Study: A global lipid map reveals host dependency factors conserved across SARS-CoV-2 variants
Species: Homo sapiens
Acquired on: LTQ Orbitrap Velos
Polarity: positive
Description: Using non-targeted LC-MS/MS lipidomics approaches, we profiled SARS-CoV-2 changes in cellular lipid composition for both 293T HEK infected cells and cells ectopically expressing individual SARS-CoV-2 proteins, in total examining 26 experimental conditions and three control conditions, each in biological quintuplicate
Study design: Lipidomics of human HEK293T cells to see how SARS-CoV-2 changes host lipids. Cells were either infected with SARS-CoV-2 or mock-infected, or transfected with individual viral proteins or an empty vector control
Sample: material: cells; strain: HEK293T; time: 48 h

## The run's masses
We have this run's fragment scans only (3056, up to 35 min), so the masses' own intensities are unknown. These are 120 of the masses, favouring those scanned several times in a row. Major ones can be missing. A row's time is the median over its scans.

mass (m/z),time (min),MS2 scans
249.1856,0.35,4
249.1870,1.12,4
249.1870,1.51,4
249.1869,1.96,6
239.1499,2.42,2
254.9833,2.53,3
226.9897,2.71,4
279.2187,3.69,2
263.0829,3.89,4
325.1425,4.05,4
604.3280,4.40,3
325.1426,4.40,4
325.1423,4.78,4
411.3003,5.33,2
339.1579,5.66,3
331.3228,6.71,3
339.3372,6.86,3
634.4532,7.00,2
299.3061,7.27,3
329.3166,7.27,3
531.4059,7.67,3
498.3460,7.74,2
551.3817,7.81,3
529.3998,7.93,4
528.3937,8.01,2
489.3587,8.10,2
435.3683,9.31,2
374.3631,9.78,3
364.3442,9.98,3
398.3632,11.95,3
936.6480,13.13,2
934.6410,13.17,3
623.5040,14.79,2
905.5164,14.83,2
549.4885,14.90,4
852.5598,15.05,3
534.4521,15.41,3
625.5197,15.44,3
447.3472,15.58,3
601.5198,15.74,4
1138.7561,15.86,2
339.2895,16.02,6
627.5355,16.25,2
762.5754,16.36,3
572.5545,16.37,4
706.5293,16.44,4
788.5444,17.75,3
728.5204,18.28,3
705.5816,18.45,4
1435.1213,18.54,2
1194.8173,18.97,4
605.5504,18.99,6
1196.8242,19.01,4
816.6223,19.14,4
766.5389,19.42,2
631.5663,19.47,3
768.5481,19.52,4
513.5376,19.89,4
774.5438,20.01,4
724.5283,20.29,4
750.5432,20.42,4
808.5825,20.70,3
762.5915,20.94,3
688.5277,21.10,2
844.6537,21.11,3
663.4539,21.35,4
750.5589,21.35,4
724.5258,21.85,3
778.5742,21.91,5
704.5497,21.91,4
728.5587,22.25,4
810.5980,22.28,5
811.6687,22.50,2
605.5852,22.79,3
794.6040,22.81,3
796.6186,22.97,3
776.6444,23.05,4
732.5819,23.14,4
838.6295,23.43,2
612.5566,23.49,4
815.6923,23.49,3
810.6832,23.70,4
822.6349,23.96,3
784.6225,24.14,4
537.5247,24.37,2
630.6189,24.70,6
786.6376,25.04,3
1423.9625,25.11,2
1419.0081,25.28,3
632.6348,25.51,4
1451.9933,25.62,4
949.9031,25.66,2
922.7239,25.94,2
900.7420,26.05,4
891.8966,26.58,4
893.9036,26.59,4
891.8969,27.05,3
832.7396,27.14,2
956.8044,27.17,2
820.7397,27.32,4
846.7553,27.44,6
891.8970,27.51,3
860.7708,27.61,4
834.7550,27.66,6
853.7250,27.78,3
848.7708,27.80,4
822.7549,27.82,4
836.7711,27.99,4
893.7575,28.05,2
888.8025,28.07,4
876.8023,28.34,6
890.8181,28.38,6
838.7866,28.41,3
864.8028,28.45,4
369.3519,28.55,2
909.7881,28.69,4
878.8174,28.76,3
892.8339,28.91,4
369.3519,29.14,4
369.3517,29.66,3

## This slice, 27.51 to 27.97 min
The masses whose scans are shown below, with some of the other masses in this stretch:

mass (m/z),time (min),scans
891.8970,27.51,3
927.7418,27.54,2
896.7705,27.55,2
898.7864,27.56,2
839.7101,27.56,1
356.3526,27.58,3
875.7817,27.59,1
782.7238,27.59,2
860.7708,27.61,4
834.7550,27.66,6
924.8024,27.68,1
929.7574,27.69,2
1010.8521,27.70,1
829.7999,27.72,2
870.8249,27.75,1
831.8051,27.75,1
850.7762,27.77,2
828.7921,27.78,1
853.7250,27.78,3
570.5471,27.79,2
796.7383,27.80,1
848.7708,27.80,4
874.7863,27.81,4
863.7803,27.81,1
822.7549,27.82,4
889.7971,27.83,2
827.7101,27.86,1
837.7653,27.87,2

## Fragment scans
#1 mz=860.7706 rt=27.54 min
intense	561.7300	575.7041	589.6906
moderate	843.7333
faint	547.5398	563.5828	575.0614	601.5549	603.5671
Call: Ion formula probably C54H102NO6+.

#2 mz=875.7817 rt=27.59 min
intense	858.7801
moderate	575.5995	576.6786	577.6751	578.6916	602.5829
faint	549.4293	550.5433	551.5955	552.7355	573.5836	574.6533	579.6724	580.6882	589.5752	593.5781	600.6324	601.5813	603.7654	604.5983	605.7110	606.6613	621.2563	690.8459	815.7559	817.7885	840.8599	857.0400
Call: Ion formula probably C54H103N2O6+. This scan alone may not settle the call.

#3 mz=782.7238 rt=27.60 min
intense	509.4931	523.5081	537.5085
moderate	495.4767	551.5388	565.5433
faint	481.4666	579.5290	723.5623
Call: Ion formula probably C48H96NO6+.
Peak assignments:
- m/z 495.4767 C32H63O3+
- m/z 509.4931 C33H65O3+
- m/z 523.5081 C34H67O3+
- m/z 551.5388 C36H71O3+

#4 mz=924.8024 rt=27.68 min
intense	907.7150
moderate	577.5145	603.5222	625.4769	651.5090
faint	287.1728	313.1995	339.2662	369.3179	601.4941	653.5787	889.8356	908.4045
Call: Ion formula probably C59H106NO6+. Some main peaks are unassigned, so the spectrum may be mixed.

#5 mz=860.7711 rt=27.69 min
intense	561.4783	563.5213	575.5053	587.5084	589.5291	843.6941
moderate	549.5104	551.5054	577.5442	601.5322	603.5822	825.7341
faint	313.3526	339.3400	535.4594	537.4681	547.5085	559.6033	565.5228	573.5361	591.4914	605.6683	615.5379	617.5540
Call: Composition C54H102NO6+; not identified further.

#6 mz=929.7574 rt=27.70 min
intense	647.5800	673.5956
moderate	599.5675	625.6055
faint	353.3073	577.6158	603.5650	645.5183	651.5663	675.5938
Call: Composition C59H102NaO6+; not identified further. This scan alone may not settle the call.

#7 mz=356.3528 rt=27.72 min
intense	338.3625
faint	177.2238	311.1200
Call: Ion formula probably C22H46NO2+. Some main peaks are unassigned, so the spectrum may be mixed.

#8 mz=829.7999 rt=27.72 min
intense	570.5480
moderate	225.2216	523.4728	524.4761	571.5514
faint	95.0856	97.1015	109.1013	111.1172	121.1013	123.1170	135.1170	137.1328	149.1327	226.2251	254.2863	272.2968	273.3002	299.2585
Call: Fragments with one fitting formula: 109.1013 C8H13+, 95.0856 C7H11+. No formula scored well. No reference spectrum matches.

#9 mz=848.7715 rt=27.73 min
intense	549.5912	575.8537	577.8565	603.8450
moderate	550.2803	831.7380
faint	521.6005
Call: Ion formula probably C53H102NO6+. Some main peaks are unassigned, so the spectrum may be mixed.

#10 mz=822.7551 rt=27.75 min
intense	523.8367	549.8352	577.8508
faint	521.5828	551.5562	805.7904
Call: Ion formula probably C51H100NO6+. This scan alone may not settle the call. Some main peaks are unassigned, so the spectrum may be mixed.

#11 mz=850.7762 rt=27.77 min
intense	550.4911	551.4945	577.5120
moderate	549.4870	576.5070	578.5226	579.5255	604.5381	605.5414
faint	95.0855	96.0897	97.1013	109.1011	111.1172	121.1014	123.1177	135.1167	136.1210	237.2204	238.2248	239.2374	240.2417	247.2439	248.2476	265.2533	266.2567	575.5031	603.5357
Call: Ion formula probably C53H102NO6+. What was isolated is the M+2 isotope of that ion.

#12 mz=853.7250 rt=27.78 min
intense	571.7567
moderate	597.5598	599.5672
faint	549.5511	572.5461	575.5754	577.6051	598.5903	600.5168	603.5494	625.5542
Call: Composition C53H98NaO6+; not identified further. This scan alone may not settle the call. Some main peaks are unassigned, so the spectrum may be mixed.

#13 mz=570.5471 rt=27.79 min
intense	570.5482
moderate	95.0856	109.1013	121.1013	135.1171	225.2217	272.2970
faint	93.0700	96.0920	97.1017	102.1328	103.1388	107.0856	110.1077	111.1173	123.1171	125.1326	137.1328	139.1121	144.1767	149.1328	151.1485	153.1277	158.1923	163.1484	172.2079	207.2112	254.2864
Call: Fragments with one fitting formula: 163.1484 C12H19+, 153.1277 C10H17O+, 151.1485 C11H19+, 149.1328 C11H17+, 137.1328 C10H17+, 135.1171 C10H15+, 125.1326 C9H17+, 123.1171 C9H15+, 121.1013 C9H13+, 111.1173 C8H15+, 109.1013 C8H13+, 107.0856 C8H11+, 97.1017 C7H13+, 95.0856 C7H11+, 93.0700 C7H9+. Ranked ion formulas (unconfirmed): C35H72NO4+, score 0.42. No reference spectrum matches.

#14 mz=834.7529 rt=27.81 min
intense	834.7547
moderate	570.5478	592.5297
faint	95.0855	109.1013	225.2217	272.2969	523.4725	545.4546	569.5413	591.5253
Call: Ion formula probably C52H100NO6+. This scan alone may not settle the call.
Peak assignments:
- m/z 95.0855 C7H11+
- m/z 109.1013 C8H13+
- m/z 225.2217 C15H29O+
- m/z 523.4725 C33H63O4+
- m/z 570.5478 C35H72NO4+
- m/z 592.5297 C37H70NO4+
- m/z 834.7547 C52H100NO6+ (precursor)

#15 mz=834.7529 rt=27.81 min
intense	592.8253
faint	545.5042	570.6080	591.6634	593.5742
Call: Ion formula probably C52H100NO6+. This scan alone may not settle the call. Some main peaks are unassigned, so the spectrum may be mixed.

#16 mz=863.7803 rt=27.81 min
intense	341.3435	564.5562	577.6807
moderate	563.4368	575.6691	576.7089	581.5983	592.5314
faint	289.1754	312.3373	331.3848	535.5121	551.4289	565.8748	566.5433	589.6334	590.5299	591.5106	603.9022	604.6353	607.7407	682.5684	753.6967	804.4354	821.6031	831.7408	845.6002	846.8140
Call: Ion formula probably C53H103N2O6+. Another ion of the same compound would help confirm this.

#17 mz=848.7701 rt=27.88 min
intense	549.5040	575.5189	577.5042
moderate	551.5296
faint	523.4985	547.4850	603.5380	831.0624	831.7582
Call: Ion formula probably C53H102NO6+.

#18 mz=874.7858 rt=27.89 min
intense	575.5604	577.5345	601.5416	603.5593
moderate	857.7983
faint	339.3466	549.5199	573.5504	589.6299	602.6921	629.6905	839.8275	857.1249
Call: Composition C55H104NO6+; not identified further. This scan alone may not settle the call.

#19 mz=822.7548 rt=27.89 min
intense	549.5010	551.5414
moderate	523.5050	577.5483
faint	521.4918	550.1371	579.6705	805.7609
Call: Ion formula probably C51H100NO6+.

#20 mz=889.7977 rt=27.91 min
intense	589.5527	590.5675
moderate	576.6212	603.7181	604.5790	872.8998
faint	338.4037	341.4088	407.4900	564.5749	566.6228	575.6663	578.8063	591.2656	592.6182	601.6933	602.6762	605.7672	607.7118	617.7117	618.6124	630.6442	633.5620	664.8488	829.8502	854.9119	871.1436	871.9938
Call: Ion formula probably C55H105N2O6+. Another ion of the same compound would help confirm this.

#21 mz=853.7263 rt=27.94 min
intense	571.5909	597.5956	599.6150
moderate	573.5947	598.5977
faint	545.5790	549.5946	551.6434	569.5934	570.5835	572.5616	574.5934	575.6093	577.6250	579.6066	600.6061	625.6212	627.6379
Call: Ion C53H98NaO6+, likely [M+Na]+ of C53H98O6; structure open. Likely class: Glycerolipids. This scan alone may not settle the call.
Peak assignments:
- m/z 573.5947 C38H78NaO+
- m/z 599.6150 C42H79O+

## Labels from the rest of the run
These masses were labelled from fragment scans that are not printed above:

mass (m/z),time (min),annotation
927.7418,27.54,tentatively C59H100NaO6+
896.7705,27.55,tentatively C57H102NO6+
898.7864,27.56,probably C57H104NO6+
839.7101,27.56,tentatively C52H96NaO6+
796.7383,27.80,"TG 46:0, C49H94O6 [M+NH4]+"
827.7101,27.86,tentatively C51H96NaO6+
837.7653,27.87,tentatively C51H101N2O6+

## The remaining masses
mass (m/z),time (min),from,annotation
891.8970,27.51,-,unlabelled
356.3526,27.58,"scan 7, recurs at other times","tentatively C22H46NO2+ (the spectrum may be mixed) (perhaps background, or a peak's tail)"
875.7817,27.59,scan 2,tentatively C54H103N2O6+
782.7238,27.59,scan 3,tentatively C48H96NO6+
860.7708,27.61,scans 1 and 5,tentatively C54H102NO6+
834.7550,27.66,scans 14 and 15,tentatively C52H100NO6+
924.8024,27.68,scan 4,tentatively C59H106NO6+ (the spectrum may be mixed)
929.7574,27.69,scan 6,probably C59H102NaO6+
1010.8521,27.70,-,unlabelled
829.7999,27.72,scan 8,unlabelled
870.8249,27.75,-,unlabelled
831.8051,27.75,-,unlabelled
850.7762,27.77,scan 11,perhaps an isotope peak of C53H102NO6+
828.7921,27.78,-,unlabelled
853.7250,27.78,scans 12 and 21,probably C53H98O6 [M+Na]+
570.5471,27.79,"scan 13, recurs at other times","unlabelled (perhaps background, or a peak's tail)"
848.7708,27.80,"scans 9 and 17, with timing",probably [M+NH4]+ of the molecule that gives 853.7250 (C53H98O6)
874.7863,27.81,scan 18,probably C55H104NO6+
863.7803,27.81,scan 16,tentatively C53H103N2O6+
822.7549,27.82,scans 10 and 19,tentatively C51H100NO6+ (the spectrum may be mixed)
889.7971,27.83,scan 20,tentatively C55H105N2O6+

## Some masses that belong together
- At 27.78 min, 2 masses probably come from one molecule, C53H98O6: 853.7250 [M+Na]+ and 848.7708 [M+NH4]+.